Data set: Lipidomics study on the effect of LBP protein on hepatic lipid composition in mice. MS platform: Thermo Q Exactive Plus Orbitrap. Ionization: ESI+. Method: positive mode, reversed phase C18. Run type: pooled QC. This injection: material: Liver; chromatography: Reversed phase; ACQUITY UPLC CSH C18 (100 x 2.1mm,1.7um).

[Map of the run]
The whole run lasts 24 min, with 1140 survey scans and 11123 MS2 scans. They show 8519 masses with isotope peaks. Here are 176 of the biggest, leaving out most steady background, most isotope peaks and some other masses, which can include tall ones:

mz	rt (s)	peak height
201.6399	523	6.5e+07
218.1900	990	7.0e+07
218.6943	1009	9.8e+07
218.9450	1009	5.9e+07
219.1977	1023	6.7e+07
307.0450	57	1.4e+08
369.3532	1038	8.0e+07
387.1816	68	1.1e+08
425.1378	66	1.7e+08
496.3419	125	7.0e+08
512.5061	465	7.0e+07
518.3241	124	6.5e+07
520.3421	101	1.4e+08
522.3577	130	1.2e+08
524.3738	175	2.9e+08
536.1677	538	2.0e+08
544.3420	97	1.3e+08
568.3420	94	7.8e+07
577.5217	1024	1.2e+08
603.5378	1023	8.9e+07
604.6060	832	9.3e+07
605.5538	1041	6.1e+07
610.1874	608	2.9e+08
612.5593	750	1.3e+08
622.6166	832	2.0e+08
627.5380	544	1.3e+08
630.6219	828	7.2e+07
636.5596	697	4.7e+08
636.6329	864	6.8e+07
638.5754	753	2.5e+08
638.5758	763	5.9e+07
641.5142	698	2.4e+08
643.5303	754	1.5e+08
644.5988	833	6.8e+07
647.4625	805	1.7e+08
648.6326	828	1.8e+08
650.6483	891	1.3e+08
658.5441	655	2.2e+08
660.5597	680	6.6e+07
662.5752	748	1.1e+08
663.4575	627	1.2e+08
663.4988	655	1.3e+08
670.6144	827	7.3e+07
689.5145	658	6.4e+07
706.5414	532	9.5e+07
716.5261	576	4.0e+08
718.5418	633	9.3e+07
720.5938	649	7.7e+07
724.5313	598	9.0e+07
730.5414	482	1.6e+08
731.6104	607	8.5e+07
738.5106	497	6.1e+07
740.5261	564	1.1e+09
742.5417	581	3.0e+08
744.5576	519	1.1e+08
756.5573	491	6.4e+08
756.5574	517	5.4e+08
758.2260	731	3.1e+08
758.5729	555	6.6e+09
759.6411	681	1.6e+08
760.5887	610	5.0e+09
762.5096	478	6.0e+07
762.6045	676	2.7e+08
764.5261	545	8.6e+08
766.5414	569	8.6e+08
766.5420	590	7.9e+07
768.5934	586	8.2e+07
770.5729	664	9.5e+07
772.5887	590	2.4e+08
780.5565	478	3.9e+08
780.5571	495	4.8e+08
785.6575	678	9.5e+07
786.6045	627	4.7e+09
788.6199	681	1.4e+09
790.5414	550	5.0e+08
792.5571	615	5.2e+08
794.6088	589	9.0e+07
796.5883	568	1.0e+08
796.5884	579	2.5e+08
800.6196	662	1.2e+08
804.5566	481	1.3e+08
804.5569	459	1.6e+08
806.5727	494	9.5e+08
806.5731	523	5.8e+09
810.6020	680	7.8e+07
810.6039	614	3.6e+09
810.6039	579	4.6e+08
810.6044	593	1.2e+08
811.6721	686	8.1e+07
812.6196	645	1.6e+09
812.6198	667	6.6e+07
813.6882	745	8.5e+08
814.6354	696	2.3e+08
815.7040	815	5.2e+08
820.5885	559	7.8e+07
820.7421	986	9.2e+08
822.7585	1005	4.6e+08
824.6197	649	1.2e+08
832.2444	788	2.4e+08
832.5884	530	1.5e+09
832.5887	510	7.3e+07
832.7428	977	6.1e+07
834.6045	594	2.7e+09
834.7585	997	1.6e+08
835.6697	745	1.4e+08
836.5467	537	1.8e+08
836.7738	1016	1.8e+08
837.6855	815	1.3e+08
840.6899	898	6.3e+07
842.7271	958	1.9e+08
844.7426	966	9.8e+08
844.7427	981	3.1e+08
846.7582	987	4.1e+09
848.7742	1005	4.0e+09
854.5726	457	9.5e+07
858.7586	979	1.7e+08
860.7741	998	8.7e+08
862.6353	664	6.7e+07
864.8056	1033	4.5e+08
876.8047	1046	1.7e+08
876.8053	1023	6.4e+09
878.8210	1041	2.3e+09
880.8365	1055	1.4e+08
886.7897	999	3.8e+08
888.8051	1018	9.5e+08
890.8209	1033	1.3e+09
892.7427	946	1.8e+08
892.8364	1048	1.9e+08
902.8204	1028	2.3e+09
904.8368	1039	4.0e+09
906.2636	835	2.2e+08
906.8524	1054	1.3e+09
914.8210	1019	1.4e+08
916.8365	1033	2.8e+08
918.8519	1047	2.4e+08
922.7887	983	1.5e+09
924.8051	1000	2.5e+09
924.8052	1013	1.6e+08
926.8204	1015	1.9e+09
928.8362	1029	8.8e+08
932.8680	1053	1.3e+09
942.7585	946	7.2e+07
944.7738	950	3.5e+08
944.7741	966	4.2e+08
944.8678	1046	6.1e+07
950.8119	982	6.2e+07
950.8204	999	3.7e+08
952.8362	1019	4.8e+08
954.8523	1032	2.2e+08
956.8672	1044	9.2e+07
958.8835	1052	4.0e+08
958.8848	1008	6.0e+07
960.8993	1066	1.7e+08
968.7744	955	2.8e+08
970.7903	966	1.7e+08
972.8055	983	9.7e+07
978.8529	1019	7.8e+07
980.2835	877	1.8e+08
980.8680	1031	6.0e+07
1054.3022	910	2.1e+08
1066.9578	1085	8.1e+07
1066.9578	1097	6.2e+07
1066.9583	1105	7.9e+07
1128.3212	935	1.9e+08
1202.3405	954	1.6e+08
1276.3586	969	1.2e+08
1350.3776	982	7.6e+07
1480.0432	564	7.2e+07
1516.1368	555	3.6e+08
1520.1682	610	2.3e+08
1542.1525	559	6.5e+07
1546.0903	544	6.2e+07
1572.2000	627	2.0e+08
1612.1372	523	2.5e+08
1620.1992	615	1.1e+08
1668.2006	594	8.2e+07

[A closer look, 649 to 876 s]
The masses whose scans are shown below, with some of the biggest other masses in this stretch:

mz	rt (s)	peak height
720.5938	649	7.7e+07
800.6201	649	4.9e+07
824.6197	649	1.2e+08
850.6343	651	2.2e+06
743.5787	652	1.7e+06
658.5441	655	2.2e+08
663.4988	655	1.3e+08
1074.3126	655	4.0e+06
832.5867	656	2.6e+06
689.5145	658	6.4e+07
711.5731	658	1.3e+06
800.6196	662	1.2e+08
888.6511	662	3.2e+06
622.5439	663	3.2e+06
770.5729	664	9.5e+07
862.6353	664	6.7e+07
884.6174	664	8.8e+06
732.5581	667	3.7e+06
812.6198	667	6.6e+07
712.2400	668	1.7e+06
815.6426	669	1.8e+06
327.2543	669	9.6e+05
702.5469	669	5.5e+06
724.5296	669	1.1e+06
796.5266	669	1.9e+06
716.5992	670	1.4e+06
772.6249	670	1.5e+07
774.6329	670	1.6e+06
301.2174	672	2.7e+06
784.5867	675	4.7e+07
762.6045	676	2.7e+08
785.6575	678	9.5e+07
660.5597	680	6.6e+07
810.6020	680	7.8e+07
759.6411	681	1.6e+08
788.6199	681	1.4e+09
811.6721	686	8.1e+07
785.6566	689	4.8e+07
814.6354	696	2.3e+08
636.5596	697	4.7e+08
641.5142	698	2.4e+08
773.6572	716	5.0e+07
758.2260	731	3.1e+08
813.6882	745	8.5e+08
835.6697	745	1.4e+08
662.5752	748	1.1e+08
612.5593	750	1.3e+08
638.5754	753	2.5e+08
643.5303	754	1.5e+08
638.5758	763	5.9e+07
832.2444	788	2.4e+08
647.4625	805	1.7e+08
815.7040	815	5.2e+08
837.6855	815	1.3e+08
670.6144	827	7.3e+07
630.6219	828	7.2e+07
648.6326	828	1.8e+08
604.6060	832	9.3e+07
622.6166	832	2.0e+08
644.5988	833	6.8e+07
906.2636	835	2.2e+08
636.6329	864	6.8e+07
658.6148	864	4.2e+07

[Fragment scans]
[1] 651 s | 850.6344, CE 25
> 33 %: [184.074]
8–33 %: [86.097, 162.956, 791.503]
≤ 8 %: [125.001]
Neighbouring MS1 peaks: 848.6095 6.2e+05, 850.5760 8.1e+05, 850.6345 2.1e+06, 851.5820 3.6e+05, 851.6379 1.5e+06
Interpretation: Tentative composition C49H89NO8P+. Estimated probability 0.88. Likely class: Glycerophospholipids.
Fragment ions:
  86.097 = C5H12N+
  184.074 = C5H15NO4P+

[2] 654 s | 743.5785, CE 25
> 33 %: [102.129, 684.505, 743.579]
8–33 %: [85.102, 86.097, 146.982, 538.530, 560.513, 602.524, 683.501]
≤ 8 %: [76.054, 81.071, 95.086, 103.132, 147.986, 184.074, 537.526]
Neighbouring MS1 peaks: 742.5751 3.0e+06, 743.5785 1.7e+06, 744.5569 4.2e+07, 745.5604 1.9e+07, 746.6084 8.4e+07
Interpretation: Fragments with one fitting formula: 102.129 C6H16N+, 86.097 C5H12N+, 85.102 C6H13+. No confident formula. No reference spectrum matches.

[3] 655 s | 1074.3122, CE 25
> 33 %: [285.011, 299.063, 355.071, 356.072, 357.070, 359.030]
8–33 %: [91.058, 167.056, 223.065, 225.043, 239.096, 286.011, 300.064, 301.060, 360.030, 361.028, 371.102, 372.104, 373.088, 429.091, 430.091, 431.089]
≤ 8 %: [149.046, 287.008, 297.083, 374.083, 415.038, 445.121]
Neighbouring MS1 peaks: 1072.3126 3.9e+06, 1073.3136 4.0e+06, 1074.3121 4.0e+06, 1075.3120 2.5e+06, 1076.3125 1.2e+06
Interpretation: Reads as siloxane background ion. Estimated probability 0.95.

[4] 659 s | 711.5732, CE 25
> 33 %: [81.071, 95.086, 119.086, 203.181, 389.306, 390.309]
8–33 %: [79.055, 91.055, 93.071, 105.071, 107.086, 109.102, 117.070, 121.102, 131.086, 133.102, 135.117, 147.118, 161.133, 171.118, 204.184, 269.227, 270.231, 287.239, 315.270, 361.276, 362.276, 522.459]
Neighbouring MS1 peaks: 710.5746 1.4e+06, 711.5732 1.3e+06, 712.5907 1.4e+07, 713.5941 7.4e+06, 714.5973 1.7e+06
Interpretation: Fragments with one fitting formula: 171.118 C13H15+, 147.118 C11H15+, 135.117 C10H15+, 133.102 C10H13+, 131.086 C10H11+, 121.102 C9H13+, 119.086 C9H11+, 109.102 C8H13+, 107.086 C8H11+, 105.071 C8H9+, 95.086 C7H11+, 93.071 C7H9+, 91.055 C7H7+, 81.071 C6H9+, 79.055 C6H7+. Commonly read as 91.055 (benzyl or tropylium), though other structures fit. No confident formula. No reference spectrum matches.

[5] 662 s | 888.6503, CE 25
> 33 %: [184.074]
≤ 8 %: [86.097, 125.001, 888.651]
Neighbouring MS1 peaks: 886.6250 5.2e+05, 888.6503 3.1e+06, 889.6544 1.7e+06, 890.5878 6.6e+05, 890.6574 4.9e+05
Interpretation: Lipid PC 44:7 (C52H90NO8P, [M+H]+); chains and positions are not fixed. Estimated probability 1.00.
Fragment ions:
  86.097 = C5H12N+
  184.074 = C5H15NO4P+
  888.651 = C52H91NO8P+ precursor

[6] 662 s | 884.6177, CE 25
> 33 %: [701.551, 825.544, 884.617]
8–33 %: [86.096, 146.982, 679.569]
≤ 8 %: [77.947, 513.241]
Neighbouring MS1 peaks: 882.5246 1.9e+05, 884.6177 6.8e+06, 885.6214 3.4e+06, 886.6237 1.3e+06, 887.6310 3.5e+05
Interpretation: C50H88NNaO8P+; most likely C50H88NO8P as [M+Na]+. No structure assigned. Estimated probability 0.98. Likely class: Glycerophospholipids.
Fragment ions:
  86.096 = C5H12N+
  146.982 = C2H5NaO4P+
  884.617 = C50H88NNaO8P+ precursor

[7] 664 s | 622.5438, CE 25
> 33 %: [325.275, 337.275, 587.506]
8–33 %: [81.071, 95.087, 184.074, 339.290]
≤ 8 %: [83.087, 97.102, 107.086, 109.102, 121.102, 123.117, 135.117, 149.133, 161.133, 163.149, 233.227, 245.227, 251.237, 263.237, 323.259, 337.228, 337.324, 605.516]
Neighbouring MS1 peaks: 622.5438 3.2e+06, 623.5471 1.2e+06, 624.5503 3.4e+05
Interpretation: Lipid: DG 17:1_18:2 (C38H68O5, [M+NH4]+).
Fragment ions:
  81.071 = C6H9+
  83.087 = C6H11+
  95.087 = C7H11+
  97.102 = C7H13+
  109.102 = C8H13+
  121.102 = C9H13+
  123.117 = C9H15+
  135.117 = C10H15+
  245.227 = C18H29+
  587.506 = C38H67O4+ loss of H2O + NH3

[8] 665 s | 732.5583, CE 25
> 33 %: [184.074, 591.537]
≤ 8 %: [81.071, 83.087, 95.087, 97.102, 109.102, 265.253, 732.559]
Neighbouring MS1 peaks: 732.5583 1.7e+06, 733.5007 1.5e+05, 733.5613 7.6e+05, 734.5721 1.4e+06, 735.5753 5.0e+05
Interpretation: The ion is C40H79NO8P+. Estimated probability 1.00. Likely class: Glycerophospholipids.
Fragment ions:
  95.087 = C7H11+
  184.074 = C5H15NO4P+
  591.537 = C38H71O4+ loss of C2H8NO4P
  732.559 = C40H79NO8P+ precursor

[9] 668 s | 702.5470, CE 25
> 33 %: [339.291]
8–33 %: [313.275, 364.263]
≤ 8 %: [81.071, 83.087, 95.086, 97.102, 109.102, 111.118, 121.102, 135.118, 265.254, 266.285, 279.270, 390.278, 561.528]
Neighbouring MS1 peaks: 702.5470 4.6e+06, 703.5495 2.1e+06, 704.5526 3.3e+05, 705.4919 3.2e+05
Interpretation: The ion is C39H77NO7P+. Estimated probability 0.99. Likely class: Glycerophospholipids.
Fragment ions:
  95.086 = C7H11+
  266.285 = C18H36N+
  279.270 = C19H35O+
  339.291 = C21H39O3+
  364.263 = C22H36O4+•

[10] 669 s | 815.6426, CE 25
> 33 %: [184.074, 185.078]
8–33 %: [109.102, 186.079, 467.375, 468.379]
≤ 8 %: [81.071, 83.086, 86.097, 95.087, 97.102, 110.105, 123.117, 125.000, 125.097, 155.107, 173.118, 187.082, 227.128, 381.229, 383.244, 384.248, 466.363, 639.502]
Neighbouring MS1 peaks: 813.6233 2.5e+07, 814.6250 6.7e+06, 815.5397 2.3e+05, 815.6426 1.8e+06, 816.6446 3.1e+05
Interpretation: Tentative composition C47H89N2NaO5P+. This ion alone may not settle the call. Estimated probability 0.55.
Fragment ions:
  81.071 = C6H9+
  86.097 = C5H12N+
  109.102 = C8H13+

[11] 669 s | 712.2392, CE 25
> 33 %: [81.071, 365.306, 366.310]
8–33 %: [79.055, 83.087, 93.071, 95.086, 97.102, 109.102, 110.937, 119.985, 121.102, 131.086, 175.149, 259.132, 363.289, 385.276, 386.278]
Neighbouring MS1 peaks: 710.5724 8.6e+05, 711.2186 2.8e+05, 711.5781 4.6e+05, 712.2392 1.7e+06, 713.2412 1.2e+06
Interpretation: Fragments with one fitting formula: 131.086 C10H11+, 121.102 C9H13+, 109.102 C8H13+, 97.102 C7H13+, 95.086 C7H11+, 93.071 C7H9+, 83.087 C6H11+, 81.071 C6H9+, 79.055 C6H7+. No confident formula. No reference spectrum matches.

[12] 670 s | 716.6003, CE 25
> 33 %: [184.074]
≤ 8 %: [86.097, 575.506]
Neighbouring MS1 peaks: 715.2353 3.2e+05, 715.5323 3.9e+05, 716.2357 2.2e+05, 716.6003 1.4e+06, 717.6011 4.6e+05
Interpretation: Likely the lipid PC O-33:0 (C41H84NO7P, [M+H-H2O]+). Estimated probability 0.84.
Fragment ions:
  184.074 = C5H15NO4P+

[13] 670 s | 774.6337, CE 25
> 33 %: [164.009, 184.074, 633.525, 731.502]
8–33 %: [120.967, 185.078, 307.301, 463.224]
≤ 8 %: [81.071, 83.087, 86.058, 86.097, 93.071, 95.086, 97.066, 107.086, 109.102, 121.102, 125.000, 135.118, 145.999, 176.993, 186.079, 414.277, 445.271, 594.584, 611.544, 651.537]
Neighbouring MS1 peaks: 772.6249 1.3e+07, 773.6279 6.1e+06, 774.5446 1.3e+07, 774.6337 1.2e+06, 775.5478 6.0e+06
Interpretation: Tentative composition C44H87NO7P+. The selected precursor is its M+2 isotope peak. The spectrum may be mixed.

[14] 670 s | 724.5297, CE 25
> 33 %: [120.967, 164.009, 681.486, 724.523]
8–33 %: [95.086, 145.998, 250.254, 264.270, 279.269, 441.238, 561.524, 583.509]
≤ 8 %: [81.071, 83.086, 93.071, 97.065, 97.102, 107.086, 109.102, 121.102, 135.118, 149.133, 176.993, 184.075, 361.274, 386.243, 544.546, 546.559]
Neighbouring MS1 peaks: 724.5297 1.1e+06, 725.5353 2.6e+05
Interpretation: Fragments with one fitting formula: 135.118 C10H15+, 121.102 C9H13+, 109.102 C8H13+, 95.086 C7H11+, 83.086 C6H11+, 81.071 C6H9+. No confident formula. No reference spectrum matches.

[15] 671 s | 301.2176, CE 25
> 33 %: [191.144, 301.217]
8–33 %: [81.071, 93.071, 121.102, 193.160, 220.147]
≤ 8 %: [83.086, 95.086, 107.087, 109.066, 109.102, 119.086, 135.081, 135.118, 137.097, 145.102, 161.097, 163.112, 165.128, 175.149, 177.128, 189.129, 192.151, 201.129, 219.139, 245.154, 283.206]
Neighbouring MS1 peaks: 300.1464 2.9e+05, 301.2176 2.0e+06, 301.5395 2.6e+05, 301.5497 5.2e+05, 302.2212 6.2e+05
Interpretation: The ion is C20H29O2+. Estimated probability 0.99.
Fragment ions:
  81.071 = C6H9+
  83.086 = C6H11+
  93.071 = C7H9+
  95.086 = C7H11+
  107.087 = C8H11+ loss of C12H18O2
  109.066 = C7H9O+ loss of C13H20O
  109.102 = C8H13+ loss of C12H16O2
  119.086 = C9H11+ loss of C11H18O2
  121.102 = C9H13+ loss of C11H16O2
  135.081 = C9H11O+ loss of C11H18O
  135.118 = C10H15+ loss of C10H14O2
  137.097 = C9H13O+ loss of C11H16O
  145.102 = C11H13+ loss of C9H16O2
  161.097 = C11H13O+ loss of C9H16O
  163.112 = C11H15O+ loss of C9H14O
  165.128 = C11H17O+ loss of C9H12O
  175.149 = C13H19+ loss of C7H10O2
  177.128 = C12H17O+ loss of C8H12O
  189.129 = C13H17O+ loss of C7H12O
  191.144 = C13H19O+ loss of C7H10O
  193.160 = C13H21O+ loss of C7H8O
  201.129 = C14H17O+ loss of C6H12O
  220.147 = C14H20O2+•
  301.217 = C20H29O2+ precursor

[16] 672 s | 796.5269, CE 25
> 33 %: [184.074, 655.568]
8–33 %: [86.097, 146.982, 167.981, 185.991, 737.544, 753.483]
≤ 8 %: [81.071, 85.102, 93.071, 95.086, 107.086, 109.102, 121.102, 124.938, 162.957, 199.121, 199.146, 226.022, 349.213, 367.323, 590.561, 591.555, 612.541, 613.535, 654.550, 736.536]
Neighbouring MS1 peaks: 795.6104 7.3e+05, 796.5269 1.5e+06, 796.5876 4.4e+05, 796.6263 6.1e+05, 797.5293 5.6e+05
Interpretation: Fragments with one fitting formula: 95.086 C7H11+, 86.097 C5H12N+. No confident formula. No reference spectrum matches.

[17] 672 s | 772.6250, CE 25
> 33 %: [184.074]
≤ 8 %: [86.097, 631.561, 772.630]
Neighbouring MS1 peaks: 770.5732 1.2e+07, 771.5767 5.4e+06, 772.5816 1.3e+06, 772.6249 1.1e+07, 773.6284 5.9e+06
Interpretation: Lipid PC O-36:2 (C44H86NO7P, [M+H]+); chains and positions are not fixed. Estimated probability 0.99.
Fragment ions:
  184.074 = C5H15NO4P+
  772.630 = C44H87NO7P+ precursor

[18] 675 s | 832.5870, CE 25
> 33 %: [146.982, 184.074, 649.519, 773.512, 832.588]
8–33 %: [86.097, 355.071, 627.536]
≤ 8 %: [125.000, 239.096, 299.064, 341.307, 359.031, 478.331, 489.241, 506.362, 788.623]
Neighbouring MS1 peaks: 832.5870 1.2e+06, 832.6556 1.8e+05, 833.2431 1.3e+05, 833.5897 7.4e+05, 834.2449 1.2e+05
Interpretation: The ion is C46H84NNaO8P+. Estimated probability 0.97. Likely class: Glycerophospholipids.
Fragment ions:
  86.097 = C5H12N+
  146.982 = C2H5NaO4P+
  341.307 = C21H41O3+
  489.241 = C25H39NaO6P+
  627.536 = C39H72NaO4+
  832.588 = C46H84NNaO8P+ precursor

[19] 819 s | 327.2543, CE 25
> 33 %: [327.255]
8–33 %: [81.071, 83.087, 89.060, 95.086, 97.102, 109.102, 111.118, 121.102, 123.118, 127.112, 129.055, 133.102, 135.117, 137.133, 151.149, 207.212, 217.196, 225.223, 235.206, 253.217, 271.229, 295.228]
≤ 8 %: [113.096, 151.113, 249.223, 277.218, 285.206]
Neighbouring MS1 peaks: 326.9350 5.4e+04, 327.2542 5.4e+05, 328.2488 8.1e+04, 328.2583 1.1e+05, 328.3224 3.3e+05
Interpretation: The ion is C19H35O4+. Estimated probability 0.97.
Fragment ions:
  81.071 = C6H9+
  83.087 = C6H11+
  95.086 = C7H11+
  97.102 = C7H13+
  109.102 = C8H13+
  111.118 = C8H15+
  113.096 = C7H13O+
  121.102 = C9H13+
  123.118 = C9H15+
  127.112 = C8H15O+
  129.055 = C6H9O3+ loss of C13H26O
  133.102 = C10H13+
  135.117 = C10H15+ loss of C9H20O4
  137.133 = C10H17+ loss of C9H18O4
  151.113 = C10H15O+ loss of C9H20O3
  151.149 = C11H19+ loss of C8H16O4
  207.212 = C15H27+ loss of C4H8O4
  217.196 = C16H25+
  225.223 = C15H29O+ loss of C4H6O3
  249.223 = C17H29O+ loss of C2H6O3
  271.229 = C16H31O3+ loss of C3H4O
  277.218 = C18H29O2+
  327.255 = C19H35O4+ precursor

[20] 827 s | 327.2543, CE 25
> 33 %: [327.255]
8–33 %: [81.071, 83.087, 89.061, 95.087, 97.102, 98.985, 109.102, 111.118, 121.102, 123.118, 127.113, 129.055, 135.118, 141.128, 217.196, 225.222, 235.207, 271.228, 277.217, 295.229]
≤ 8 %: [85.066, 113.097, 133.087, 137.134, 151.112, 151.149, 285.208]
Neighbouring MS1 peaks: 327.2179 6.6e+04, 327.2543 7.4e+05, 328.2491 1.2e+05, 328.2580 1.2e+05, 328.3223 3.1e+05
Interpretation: The ion is C19H35O4+. Estimated probability 0.98.
Fragment ions:
  81.071 = C6H9+
  83.087 = C6H11+
  85.066 = C5H9O+
  95.087 = C7H11+
  97.102 = C7H13+
  109.102 = C8H13+
  111.118 = C8H15+
  113.097 = C7H13O+
  121.102 = C9H13+
  123.118 = C9H15+
  127.113 = C8H15O+
  129.055 = C6H9O3+ loss of C13H26O
  135.118 = C10H15+ loss of C9H20O4
  137.134 = C10H17+ loss of C9H18O4
  141.128 = C9H17O+ loss of C10H18O3
  151.112 = C10H15O+ loss of C9H20O3
  151.149 = C11H19+ loss of C8H16O4
  235.207 = C16H27O+ loss of C3H8O3
  271.228 = C16H31O3+ loss of C3H4O
  285.208 = C16H29O4+ loss of C3H6
  295.229 = C18H31O3+ loss of CH4O
  327.255 = C19H35O4+ precursor

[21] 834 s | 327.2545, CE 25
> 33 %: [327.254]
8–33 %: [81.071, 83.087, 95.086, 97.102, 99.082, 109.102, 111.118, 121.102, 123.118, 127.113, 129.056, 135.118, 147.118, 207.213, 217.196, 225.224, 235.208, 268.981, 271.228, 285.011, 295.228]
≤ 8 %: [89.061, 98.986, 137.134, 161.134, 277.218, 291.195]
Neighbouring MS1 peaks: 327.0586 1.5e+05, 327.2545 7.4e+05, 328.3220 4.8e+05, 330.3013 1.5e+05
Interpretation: The ion is C19H35O4+. Estimated probability 0.97.
Fragment ions:
  81.071 = C6H9+
  83.087 = C6H11+
  95.086 = C7H11+
  97.102 = C7H13+
  99.082 = C6H11O+
  109.102 = C8H13+
  111.118 = C8H15+
  121.102 = C9H13+
  123.118 = C9H15+
  127.113 = C8H15O+
  129.056 = C6H9O3+ loss of C13H26O
  135.118 = C10H15+ loss of C9H20O4
  137.134 = C10H17+ loss of C9H18O4
  147.118 = C11H15+
  161.134 = C12H17+
  207.213 = C15H27+ loss of C4H8O4
  225.224 = C15H29O+ loss of C4H6O3
  235.208 = C16H27O+ loss of C3H8O3
  271.228 = C16H31O3+ loss of C3H4O
  277.218 = C18H29O2+
  327.254 = C19H35O4+ precursor

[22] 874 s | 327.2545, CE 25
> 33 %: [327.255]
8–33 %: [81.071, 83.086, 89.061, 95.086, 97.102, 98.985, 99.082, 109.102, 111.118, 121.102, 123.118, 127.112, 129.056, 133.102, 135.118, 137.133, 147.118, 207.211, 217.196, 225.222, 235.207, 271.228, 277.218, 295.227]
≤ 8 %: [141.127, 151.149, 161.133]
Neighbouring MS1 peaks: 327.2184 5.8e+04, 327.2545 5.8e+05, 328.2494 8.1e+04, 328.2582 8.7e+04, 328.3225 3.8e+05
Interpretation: The ion is C19H35O4+. A better scan would help confirm this. Estimated probability 0.95.
Fragment ions:
  81.071 = C6H9+
  83.086 = C6H11+
  95.086 = C7H11+
  97.102 = C7H13+
  99.082 = C6H11O+
  109.102 = C8H13+
  111.118 = C8H15+
  121.102 = C9H13+
  123.118 = C9H15+
  127.112 = C8H15O+
  129.056 = C6H9O3+ loss of C13H26O
  133.102 = C10H13+
  135.118 = C10H15+ loss of C9H20O4
  137.133 = C10H17+ loss of C9H18O4
  147.118 = C11H15+
  151.149 = C11H19+ loss of C8H16O4
  161.133 = C12H17+
  235.207 = C16H27O+ loss of C3H8O3
  277.218 = C18H29O2+
  327.255 = C19H35O4+ precursor

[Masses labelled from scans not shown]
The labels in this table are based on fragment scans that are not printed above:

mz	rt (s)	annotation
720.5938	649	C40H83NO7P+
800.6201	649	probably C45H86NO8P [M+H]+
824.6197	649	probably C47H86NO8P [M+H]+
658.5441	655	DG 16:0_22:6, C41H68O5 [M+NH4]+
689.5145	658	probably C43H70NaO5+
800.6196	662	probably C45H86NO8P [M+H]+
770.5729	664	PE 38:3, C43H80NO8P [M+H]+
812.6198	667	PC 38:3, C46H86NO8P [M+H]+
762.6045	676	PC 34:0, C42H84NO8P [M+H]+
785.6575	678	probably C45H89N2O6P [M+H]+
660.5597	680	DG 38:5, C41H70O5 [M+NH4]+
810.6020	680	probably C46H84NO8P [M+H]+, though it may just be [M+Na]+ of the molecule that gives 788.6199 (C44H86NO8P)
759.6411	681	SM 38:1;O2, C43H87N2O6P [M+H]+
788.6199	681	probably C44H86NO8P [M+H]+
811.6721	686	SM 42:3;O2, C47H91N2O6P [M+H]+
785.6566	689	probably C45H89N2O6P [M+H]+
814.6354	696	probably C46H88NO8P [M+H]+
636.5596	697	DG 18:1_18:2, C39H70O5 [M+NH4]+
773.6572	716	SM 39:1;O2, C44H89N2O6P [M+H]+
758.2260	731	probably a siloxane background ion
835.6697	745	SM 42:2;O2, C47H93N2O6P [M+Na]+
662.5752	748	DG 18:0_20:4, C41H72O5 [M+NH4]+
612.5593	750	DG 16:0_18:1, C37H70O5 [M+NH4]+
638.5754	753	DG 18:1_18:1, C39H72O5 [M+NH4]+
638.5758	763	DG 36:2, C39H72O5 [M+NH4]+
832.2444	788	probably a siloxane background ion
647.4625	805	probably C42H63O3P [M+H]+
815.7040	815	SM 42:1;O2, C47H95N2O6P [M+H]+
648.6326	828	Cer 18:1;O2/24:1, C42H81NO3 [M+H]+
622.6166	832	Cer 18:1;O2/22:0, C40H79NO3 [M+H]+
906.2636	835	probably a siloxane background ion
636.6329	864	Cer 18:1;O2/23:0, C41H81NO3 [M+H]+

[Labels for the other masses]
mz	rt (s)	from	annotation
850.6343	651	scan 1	tentatively C49H89NO8P+
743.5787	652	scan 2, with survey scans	probably an isotope peak of 742.5757
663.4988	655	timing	probably [M+Na]+ of the molecule that gives 658.5441 (DG 16:0_22:6)
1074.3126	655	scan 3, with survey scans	probably an isotope peak of 1072.3130
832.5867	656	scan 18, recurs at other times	C46H84NNaO8P+ (perhaps background, or a peak's tail)
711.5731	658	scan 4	no label
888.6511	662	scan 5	PC 44:7, C52H90NO8P [M+H]+
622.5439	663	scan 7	DG 17:1_18:2, C38H68O5 [M+NH4]+
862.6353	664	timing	probably [M+H]+ of the molecule that gives 884.6174 (C50H88NO8P)
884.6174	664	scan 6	probably C50H88NO8P [M+Na]+
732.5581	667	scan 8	C40H79NO8P+
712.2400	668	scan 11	no label
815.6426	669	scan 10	tentatively C47H89N2NaO5P+
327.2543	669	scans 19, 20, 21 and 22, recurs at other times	C19H35O4+ (perhaps background, or a peak's tail)
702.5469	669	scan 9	C39H77NO7P+
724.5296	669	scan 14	no label
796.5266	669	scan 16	no label
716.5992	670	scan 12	likely PC O-33:0, C41H84NO7P [M+H-H2O]+
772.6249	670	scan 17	PC O-36:2, C44H86NO7P [M+H]+
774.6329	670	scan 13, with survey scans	probably an isotope peak of 772.6249
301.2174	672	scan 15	C20H29O2+
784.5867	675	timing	probably [M+Na]+ of the molecule that gives 762.6045 (PC 34:0)
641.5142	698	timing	probably [M+Na]+ of the molecule that gives 636.5596 (DG 18:1_18:2)
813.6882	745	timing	probably [M+H]+ of the molecule that gives 835.6697 (SM 42:2;O2)
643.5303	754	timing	probably [M+Na]+ of the molecule that gives 638.5754 (DG 18:1_18:1)
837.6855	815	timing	probably [M+Na]+ of the molecule that gives 815.7040 (SM 42:1;O2)
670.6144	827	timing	probably [M+Na]+ of the molecule that gives 648.6326 (Cer 18:1;O2/24:1)
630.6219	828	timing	probably [M+H-H2O]+ of the molecule that gives 648.6326 (Cer 18:1;O2/24:1)
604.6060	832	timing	probably [M+H-H2O]+ of the molecule that gives 622.6166 (Cer 18:1;O2/22:0)
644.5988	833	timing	probably [M+Na]+ of the molecule that gives 622.6166 (Cer 18:1;O2/22:0)
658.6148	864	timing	probably [M+Na]+ of the molecule that gives 636.6329 (Cer 18:1;O2/23:0)

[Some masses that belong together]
- At 655 s, 2 masses probably come from one molecule, DG 16:0_22:6 (C41H68O5): 658.5441 [M+NH4]+ and 663.4988 [M+Na]+.
- At 664 s, 2 masses probably come from one molecule, C50H88NO8P: 884.6174 [M+Na]+ and 862.6353 [M+H]+.
- At 676 s, 2 masses probably come from one molecule, PC 34:0 (C42H84NO8P): 762.6045 [M+H]+ and 784.5867 [M+Na]+.
- At 697 s, 2 masses probably come from one molecule, DG 18:1_18:2 (C39H70O5): 636.5596 [M+NH4]+ and 641.5142 [M+Na]+.
- At 745 s, 2 masses probably come from one molecule, SM 42:2;O2 (C47H93N2O6P): 835.6697 [M+Na]+ and 813.6882 [M+H]+.
- At 753 s, 2 masses probably come from one molecule, DG 18:1_18:1 (C39H72O5): 638.5754 [M+NH4]+ and 643.5303 [M+Na]+.
- At 815 s, 2 masses probably come from one molecule, SM 42:1;O2 (C47H95N2O6P): 815.7040 [M+H]+ and 837.6855 [M+Na]+.
- At 828 s, 3 masses probably come from one molecule, Cer 18:1;O2/24:1 (C42H81NO3): 648.6326 [M+H]+, 670.6144 [M+Na]+ and 630.6219 [M+H-H2O]+.
- At 832 s, 3 masses probably come from one molecule, Cer 18:1;O2/22:0 (C40H79NO3): 622.6166 [M+H]+, 644.5988 [M+Na]+ and 604.6060 [M+H-H2O]+.
- At 864 s, 2 masses probably come from one molecule, Cer 18:1;O2/23:0 (C41H81NO3): 636.6329 [M+H]+ and 658.6148 [M+Na]+.